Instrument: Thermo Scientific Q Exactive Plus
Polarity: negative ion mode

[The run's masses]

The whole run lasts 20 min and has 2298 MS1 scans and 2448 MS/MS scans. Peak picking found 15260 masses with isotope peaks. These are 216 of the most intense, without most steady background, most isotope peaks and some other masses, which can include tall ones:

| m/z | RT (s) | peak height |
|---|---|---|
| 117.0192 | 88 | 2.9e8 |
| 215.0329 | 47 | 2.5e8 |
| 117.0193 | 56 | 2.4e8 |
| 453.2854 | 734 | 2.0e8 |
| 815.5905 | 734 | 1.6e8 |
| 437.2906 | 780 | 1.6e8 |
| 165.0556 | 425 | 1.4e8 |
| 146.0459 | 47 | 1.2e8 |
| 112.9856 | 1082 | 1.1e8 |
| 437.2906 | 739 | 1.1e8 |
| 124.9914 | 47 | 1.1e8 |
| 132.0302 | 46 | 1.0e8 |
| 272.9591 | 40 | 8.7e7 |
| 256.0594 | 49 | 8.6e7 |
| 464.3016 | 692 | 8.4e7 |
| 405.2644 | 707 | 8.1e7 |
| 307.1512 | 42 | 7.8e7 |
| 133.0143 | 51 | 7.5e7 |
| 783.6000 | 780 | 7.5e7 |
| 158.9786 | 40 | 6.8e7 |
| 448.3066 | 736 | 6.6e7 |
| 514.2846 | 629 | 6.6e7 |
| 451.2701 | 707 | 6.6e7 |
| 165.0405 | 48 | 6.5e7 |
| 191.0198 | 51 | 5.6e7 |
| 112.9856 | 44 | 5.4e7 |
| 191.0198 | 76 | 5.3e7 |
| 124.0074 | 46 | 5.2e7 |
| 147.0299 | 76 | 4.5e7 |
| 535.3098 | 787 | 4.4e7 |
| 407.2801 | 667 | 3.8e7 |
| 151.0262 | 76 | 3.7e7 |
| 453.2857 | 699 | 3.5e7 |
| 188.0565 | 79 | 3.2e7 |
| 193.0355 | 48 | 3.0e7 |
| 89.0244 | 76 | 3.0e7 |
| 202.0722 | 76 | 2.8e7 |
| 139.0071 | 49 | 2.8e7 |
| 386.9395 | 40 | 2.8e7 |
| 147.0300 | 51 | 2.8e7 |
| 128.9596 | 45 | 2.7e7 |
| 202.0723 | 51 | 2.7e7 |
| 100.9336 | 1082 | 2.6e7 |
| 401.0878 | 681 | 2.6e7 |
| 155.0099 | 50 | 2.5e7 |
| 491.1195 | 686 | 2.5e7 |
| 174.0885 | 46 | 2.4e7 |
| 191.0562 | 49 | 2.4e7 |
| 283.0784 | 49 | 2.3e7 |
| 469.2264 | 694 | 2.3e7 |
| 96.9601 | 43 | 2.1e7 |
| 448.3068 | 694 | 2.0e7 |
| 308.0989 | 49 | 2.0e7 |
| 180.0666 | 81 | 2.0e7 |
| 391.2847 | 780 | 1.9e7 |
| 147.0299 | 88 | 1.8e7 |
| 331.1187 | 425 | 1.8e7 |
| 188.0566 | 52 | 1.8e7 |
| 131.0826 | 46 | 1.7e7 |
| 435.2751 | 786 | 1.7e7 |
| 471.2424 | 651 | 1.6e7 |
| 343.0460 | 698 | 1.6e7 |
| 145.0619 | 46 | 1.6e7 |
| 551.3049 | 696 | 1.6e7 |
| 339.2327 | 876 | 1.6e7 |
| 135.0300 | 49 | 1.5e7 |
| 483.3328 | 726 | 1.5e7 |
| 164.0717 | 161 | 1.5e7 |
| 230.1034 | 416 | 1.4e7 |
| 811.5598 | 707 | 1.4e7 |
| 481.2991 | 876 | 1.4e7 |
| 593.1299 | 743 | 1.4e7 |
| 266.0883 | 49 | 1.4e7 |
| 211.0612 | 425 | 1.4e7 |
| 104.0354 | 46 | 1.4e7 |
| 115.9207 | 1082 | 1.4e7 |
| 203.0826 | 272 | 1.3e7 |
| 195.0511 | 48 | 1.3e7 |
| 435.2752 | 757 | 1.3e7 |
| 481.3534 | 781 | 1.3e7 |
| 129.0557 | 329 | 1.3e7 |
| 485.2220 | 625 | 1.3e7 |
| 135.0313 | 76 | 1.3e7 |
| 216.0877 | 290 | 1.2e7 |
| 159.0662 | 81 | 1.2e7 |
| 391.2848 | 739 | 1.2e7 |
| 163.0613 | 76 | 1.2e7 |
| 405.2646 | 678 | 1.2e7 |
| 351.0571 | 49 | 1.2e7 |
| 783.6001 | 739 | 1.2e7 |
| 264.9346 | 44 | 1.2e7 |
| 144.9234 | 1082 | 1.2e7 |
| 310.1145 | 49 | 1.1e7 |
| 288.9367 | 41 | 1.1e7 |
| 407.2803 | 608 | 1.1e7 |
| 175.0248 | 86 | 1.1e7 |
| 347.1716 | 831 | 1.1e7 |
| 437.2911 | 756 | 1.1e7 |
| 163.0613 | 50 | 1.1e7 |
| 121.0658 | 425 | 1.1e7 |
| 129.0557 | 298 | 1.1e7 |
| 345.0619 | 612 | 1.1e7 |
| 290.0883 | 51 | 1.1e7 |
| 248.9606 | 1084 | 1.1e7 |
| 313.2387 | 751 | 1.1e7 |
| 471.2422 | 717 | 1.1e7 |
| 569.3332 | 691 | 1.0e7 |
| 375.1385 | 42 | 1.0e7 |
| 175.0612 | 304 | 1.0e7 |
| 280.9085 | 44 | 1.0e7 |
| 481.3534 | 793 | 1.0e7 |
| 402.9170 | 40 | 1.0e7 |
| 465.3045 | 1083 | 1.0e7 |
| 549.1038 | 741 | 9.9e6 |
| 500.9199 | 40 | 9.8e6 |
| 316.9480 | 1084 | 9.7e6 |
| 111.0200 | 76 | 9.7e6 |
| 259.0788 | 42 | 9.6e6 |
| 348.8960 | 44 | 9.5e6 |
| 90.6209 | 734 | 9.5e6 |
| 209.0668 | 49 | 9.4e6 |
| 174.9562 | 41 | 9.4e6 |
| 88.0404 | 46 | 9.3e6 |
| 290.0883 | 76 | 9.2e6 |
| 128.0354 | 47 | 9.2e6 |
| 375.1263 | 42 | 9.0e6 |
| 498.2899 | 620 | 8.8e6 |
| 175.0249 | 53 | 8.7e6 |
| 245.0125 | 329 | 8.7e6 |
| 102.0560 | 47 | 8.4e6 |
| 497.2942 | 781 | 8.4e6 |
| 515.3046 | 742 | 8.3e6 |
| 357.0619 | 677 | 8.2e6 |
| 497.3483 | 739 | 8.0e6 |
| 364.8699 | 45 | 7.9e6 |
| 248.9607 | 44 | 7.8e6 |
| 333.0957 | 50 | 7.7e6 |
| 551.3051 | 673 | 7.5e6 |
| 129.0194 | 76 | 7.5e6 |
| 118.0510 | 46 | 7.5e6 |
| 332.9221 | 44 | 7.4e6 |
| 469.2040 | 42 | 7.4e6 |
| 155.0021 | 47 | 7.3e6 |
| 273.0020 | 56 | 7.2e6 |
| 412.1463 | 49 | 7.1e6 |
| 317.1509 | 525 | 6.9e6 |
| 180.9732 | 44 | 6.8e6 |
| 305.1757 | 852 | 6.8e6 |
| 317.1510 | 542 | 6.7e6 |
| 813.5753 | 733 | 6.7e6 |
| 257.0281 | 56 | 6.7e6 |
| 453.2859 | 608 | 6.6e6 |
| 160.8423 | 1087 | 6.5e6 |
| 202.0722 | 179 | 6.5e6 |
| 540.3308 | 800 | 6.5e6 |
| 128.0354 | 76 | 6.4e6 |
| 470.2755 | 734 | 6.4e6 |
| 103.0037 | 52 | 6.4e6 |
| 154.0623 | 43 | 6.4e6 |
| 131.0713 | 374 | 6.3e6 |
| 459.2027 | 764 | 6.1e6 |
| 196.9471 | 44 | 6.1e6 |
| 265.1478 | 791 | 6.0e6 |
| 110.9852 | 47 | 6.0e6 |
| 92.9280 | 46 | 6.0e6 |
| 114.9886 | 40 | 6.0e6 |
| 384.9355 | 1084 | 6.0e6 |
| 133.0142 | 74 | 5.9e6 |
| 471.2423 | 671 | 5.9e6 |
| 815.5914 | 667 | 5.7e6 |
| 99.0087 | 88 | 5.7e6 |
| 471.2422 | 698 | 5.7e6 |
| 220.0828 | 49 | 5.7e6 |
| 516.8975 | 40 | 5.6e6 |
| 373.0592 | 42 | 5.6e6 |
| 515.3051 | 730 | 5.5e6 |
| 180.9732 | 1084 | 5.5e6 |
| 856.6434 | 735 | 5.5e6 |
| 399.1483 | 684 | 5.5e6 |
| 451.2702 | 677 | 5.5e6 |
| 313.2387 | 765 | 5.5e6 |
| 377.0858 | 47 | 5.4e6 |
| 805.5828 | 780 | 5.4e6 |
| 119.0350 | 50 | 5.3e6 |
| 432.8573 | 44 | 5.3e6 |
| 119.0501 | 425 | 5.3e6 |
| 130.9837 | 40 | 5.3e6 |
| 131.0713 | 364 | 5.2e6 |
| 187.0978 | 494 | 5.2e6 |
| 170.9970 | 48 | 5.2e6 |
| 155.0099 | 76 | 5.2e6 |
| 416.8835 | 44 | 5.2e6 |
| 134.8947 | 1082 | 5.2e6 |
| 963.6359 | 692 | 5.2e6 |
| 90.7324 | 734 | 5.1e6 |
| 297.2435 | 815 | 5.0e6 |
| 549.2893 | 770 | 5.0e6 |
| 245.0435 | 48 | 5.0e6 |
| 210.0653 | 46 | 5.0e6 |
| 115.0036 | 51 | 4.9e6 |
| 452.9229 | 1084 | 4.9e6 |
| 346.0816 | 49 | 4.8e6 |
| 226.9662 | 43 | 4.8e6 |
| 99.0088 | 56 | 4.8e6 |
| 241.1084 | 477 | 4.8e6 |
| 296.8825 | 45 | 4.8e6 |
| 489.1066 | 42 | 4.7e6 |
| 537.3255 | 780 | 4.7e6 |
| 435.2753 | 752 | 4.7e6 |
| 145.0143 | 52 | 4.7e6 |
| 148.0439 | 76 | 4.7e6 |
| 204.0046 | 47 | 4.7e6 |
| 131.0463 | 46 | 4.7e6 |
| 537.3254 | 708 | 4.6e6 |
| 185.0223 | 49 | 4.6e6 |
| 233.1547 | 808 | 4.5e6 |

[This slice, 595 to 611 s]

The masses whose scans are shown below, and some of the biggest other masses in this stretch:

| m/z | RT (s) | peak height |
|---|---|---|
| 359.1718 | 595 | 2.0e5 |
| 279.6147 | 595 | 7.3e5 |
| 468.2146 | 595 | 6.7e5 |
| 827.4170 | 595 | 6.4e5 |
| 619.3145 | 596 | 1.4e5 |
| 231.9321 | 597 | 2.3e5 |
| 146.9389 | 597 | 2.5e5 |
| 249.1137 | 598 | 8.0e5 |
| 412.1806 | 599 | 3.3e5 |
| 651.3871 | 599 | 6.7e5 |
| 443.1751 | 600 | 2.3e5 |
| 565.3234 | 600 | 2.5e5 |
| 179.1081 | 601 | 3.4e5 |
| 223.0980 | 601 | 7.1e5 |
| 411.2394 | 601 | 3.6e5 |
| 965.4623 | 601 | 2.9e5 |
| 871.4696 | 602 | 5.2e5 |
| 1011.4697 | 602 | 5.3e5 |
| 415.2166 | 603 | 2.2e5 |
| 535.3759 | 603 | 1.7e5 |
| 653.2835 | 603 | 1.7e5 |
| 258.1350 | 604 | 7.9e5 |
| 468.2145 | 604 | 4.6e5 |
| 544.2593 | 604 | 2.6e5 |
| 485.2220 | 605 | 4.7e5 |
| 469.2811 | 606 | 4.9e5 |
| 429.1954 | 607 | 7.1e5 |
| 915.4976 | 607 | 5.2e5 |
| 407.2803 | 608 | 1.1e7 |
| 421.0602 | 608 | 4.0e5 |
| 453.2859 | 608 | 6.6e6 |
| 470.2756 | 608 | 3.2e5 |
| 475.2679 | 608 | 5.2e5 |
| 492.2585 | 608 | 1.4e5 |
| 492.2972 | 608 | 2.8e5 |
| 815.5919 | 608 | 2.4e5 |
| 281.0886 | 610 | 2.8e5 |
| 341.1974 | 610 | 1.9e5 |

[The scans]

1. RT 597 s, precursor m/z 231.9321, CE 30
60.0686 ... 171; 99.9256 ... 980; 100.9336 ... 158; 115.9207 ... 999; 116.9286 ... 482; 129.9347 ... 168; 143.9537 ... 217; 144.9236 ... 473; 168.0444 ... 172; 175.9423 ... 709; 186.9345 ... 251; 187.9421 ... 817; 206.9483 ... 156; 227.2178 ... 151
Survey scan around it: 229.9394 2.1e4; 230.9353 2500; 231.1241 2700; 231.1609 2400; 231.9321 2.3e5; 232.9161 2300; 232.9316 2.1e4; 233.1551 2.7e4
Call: Reads as inorganic or metal-containing ion.

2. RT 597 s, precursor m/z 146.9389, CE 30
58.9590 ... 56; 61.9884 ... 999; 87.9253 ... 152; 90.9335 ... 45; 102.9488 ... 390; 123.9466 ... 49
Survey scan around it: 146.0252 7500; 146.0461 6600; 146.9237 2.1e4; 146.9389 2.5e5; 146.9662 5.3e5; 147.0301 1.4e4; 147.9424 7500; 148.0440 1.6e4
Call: Reads as inorganic or metal-containing ion. The spectrum may be mixed.

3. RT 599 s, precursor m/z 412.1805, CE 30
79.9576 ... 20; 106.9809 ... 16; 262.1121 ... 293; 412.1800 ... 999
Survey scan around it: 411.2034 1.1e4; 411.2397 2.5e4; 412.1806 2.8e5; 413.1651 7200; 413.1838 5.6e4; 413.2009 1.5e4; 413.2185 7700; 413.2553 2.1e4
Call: Ion formula probably C20H30NO6S-.
Possible structures for C20H31NO6S [M-H]- (probability): Cc1c(O)cc2c(c1C)OC(C)(CCCC(C)C(=O)NCCS(=O)(=O)O)CC2 (in silico), p=0.15; none of these, p=0.85
Annotated peaks: 106.9809: C2H3O3S-; 262.1121: C11H20NO4S-; 412.1800: C20H30NO6S- precursor

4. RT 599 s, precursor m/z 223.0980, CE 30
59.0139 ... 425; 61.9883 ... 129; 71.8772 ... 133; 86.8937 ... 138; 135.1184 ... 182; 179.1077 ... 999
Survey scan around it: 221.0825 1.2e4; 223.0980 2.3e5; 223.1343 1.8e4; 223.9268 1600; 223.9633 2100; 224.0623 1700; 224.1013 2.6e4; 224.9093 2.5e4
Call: Ion formula C12H15O4-; adduct and structure open.
Annotated peaks: 59.0139: C2H3O2-; 135.1184: C10H15- (loss of C2O4); 179.1077: C11H15O2- (loss of CO2)

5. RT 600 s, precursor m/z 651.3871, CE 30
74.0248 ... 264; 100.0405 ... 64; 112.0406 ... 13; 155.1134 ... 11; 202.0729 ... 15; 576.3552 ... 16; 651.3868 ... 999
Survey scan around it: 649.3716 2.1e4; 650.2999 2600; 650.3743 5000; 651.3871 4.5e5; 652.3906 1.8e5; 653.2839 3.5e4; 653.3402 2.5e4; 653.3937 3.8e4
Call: Likely formula C34H56N2O10 ([M-H]-, ion C34H55N2O10-). Likely class: Steroids and steroid derivatives.
Possible structures for C34H56N2O10 [M-H]- (probability): CC(=O)NC1C(OC2CC3CC(O)CCC3(C)C3CCC4(C)C(C(C)CCC(=O)NCC(=O)O)CCC4C23)OC(CO)C(O)C1O, p=0.22; CC(=O)NC1C(OC2CCC3(C)C(C2)CC(O)C2C3CCC3(C)C(C(C)CCC(=O)NCC(=O)O)CCC23)OC(CO)C(O)C1O, p=0.19; CC(=O)NC1C(OC2CCC3(C)C(CCC4C3CC(O)C3(C)C(C(C)CCC(=O)NCC(=O)O)CCC43)C2)OC(CO)C(O)C1O, p=0.10; none of these, p=0.49
Annotated peaks: 74.0248: C2H4NO2-; 100.0405: C4H6NO2-; 112.0406: C5H6NO2-; 202.0729: C8H12NO5-; 576.3552: C32H50NO8- (loss of C2H5NO2); 651.3868: C34H55N2O10- precursor

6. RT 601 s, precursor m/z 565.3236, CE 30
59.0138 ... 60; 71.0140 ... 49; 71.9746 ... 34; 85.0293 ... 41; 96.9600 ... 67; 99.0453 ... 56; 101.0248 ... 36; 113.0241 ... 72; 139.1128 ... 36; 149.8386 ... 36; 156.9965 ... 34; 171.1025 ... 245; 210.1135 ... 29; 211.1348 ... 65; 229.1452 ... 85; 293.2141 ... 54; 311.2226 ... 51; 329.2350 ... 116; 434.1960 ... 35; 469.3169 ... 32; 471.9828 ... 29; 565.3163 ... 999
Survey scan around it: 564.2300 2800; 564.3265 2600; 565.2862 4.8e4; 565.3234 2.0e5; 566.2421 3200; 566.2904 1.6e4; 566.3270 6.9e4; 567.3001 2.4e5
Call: No formula scored well. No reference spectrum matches.

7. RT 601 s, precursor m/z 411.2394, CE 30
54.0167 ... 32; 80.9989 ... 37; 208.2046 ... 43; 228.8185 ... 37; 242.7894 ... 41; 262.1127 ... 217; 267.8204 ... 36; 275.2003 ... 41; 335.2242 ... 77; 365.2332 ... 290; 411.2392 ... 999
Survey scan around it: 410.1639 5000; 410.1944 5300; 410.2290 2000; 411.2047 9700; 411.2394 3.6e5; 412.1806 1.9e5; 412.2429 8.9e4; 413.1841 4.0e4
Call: Ion formula C22H35O7-; adduct and structure open. A better scan would help confirm this.

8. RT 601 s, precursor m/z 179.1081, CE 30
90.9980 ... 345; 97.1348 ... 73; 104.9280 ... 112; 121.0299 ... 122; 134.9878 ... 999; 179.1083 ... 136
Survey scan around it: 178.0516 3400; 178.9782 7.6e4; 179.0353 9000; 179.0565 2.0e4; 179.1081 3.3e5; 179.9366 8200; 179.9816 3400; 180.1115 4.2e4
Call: Appears at about the same time as scan 4, which has this ion among its fragments, so it may be a piece broken off in the ion source. Going by this scan only: Ion formula probably C11H15O2-. Another ion of the same compound would help confirm this. Much of the strong signal is not assigned to this ion.

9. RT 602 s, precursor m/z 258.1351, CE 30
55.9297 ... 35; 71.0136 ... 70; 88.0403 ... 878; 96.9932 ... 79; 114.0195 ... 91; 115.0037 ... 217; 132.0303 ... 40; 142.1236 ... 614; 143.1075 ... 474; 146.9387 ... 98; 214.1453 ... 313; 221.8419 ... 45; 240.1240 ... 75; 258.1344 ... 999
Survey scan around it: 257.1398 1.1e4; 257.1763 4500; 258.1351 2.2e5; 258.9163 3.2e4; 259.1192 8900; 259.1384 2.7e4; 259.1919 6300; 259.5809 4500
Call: Ion formula C12H20NO5-; adduct and structure open. Likely class: Carboxylic acids and derivatives.
Annotated peaks: 71.0136: C3H3O2-; 88.0403: C3H6NO2-; 96.9932: C4HO3-; 114.0195: C4H4NO3-; 115.0037: C4H3O4-; 132.0303: C4H6NO4-; 142.1236: C8H16NO-; 143.1075: C8H15O2-; 214.1453: C11H20NO3- (loss of CO2); 240.1240: C12H18NO4- (loss of H2O); 258.1344: C12H20NO5- precursor

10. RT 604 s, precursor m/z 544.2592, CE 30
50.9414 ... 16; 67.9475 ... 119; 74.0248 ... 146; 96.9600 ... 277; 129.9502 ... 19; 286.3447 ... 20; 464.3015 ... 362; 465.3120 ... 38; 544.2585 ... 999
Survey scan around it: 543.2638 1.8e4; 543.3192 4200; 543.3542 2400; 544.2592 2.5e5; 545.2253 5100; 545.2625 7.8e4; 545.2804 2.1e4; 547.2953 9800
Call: Tentatively CC(CCC(=O)NCC(=O)O)C1CCC2C3C(O)CC4CC(OS(=O)(=O)O)CCC4(C)C3CC(O)C12C or a related isomer (C26H43NO9S, [M-H]-). Likely class: Steroids and steroid derivatives.
Possible structures for C26H43NO9S [M-H]- (probability): CC(CCC(=O)NCC(=O)O)C1CCC2C3C(O)CC4CC(OS(=O)(=O)O)CCC4(C)C3CC(O)C12C, p=0.13; CC(CCC(=O)NCC(=O)O)C1CCC2C3C(OS(=O)(=O)O)CC4CC(O)CCC4(C)C3CC(O)C12C, p=0.10; Cholane glycine derivative, CC(CCC(=O)NCC(=O)O)C1CCC2C3C(O)CC4CC(O)CCC4(C)C3CC(OS(=O)(=O)O)C12C, p=0.06; none of these, p=0.71
Annotated peaks: 74.0248: C2H4NO2-; 96.9600: HO4S-; 464.3015: C26H42NO6- (loss of SO3); 544.2585: C26H42NO9S- precursor

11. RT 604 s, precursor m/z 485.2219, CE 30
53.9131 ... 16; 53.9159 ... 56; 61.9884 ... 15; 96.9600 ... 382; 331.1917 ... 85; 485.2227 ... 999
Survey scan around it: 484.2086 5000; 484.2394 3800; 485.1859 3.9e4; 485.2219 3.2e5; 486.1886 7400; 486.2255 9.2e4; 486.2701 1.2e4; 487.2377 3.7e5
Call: Likely formula C24H38O8S ([M-H]-, ion C24H37O8S-). Likely class: Steroids and steroid derivatives.
Possible structures for C24H38O8S [M-H]- (probability): CC(CCC(=O)O)C1CCC2C3C(OS(=O)(=O)O)CC4CC(=O)CCC4(C)C3CC(O)C12C, p=0.23; CC(CCC(=O)O)C1CCC2C3C(O)CC4CC(OS(=O)(=O)O)CCC4(C)C3CC(=O)C12C (in silico), p=0.05; none of these, p=0.72
Annotated peaks: 96.9600: HO4S-; 331.1917: C20H27O4-; 485.2227: C24H37O8S- precursor

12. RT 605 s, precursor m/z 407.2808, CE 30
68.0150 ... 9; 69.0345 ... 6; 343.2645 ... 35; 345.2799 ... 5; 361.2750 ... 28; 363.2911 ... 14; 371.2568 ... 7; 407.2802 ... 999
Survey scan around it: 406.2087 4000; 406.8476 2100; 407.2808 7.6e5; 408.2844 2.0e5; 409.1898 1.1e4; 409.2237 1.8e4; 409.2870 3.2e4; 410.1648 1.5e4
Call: Ion formula C24H39O5-; adduct and structure open. Likely class: Steroids and steroid derivatives.
Annotated peaks: 69.0345: C4H5O-; 343.2645: C23H35O2- (loss of CH2O2 + H2O); 345.2799: C23H37O2- (loss of CH2O3); 361.2750: C23H37O3- (loss of CH2O2); 363.2911: C23H39O3- (loss of CO2); 407.2802: C24H39O5- precursor

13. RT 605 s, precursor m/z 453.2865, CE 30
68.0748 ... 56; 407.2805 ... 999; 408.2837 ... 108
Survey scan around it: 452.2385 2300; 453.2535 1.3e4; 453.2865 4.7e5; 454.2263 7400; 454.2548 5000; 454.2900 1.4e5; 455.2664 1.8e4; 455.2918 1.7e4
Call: Appears at about the same time as scan 12, and the two masses fit one molecule, C24H40O5, as [M-H]- there and [M+HCOO]- here. That would make the ion C25H41O7-.
Annotated peaks: 407.2805: C24H39O5- (loss of CH2O2)

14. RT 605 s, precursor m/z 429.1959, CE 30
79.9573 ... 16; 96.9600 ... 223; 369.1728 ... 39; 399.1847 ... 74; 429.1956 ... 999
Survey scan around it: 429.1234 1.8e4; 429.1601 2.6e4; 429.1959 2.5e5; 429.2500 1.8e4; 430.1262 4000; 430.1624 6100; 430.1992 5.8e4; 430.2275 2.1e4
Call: Ion formula C21H33O7S-; adduct and structure open. Likely class: Steroids and steroid derivatives.
Annotated peaks: 96.9600: HO4S-; 369.1728: C19H29O5S- (loss of C2H4O2); 399.1847: C20H31O6S- (loss of CH2O); 429.1956: C21H33O7S- precursor

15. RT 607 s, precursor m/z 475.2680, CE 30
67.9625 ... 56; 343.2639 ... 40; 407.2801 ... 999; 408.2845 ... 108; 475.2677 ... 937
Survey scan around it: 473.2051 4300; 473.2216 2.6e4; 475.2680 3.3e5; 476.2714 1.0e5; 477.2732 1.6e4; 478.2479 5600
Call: Elutes with scan 12, and the two masses fit one molecule, C24H40O5, as [M-H]- there and [M-H+HCOONa]- here. That would make the ion C25H40NaO7-.
Annotated peaks: 343.2639: C23H35O2-; 407.2801: C24H39O5- (loss of CHNaO2); 475.2677: C25H40NaO7- precursor

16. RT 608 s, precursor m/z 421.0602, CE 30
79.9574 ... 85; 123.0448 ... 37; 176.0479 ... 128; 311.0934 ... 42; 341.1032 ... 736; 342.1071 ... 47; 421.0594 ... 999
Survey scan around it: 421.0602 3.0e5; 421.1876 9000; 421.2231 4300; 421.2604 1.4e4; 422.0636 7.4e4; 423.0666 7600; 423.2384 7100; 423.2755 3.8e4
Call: Likely formula C19H18O9S ([M-H]-, ion C19H17O9S-).
Annotated peaks: 123.0448: C7H7O2-; 176.0479: C10H8O3-•; 341.1032: C19H17O6- (loss of SO3); 421.0594: C19H17O9S- precursor

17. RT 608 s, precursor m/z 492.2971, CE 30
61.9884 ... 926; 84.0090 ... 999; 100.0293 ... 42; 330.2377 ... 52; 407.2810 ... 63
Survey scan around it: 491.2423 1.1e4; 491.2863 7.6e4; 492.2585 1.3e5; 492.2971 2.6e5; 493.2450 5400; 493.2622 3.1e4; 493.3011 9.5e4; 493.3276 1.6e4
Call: Ion formula probably C27H42NO7-. A better scan would help confirm this.
Annotated peaks: 84.0090: C3H2NO2-; 407.2810: C24H39O5- (loss of C3H3NO2)

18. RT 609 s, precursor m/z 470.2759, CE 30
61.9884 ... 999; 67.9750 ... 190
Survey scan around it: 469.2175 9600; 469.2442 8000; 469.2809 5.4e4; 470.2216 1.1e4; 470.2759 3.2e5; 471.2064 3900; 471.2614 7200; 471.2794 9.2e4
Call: Appears at about the same time as scan 12, and the two masses fit one molecule, C24H40O5, as [M-H]- there and [M+NO3]- here. The ion is then C24H40NO8-.

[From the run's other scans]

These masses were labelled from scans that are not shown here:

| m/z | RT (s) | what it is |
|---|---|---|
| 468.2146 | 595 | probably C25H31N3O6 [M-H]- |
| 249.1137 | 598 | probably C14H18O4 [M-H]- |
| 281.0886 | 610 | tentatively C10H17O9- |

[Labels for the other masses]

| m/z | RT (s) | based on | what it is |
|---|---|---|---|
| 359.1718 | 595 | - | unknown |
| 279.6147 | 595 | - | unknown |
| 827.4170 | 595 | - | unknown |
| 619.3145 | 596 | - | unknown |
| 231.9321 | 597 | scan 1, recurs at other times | probably an inorganic or metal-containing ion (perhaps background, or a peak's tail) |
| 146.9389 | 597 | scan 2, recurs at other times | probably an inorganic or metal-containing ion (perhaps background, or a peak's tail) |
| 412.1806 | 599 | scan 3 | tentatively C20H30NO6S- |
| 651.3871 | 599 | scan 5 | probably C34H56N2O10 [M-H]- |
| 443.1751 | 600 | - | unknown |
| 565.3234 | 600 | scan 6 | unknown |
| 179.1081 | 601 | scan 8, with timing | C11H15O2-, probably an in-source fragment of the molecule that gives 223.0980 (C12H15O4-) |
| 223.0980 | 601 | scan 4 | C12H15O4- |
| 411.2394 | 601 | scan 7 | probably C22H35O7- |
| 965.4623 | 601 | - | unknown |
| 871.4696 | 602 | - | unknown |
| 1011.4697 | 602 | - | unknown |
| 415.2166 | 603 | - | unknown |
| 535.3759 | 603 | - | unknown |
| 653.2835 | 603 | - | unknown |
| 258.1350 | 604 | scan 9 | C12H20NO5- |
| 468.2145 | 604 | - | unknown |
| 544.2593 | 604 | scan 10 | tentatively CC(CCC(=O)NCC(=O)O)C1CCC2C3C(O)CC4CC(OS(=O)(=O)O)CCC4(C)C3CC(O)C12C or an isomer, C26H43NO9S [M-H]- |
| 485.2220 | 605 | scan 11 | probably C24H38O8S [M-H]- |
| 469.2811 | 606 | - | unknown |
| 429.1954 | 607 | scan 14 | C21H33O7S- |
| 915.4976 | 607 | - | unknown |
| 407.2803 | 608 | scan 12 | C24H39O5-, which with 453.2859, 470.2756 and 475.2679 fits [M-H]- of C24H40O5 |
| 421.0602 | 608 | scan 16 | probably C19H18O9S [M-H]- |
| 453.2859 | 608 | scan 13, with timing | probably [M+HCOO]- of the molecule that gives 407.2803 (C24H40O5) |
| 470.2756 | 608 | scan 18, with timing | probably [M+NO3]- of the molecule that gives 407.2803 (C24H40O5) |
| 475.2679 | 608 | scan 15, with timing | probably [M-H+HCOONa]- of the molecule that gives 407.2803 (C24H40O5) |
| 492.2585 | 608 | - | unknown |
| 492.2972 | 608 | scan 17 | tentatively C27H42NO7- |
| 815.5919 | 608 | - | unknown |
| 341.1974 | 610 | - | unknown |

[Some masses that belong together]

- At 608 s, 4 masses probably come from one molecule, C24H40O5: 407.2803 [M-H]-, 453.2859 [M+HCOO]-, 470.2756 [M+NO3]- and 475.2679 [M-H+HCOONa]-.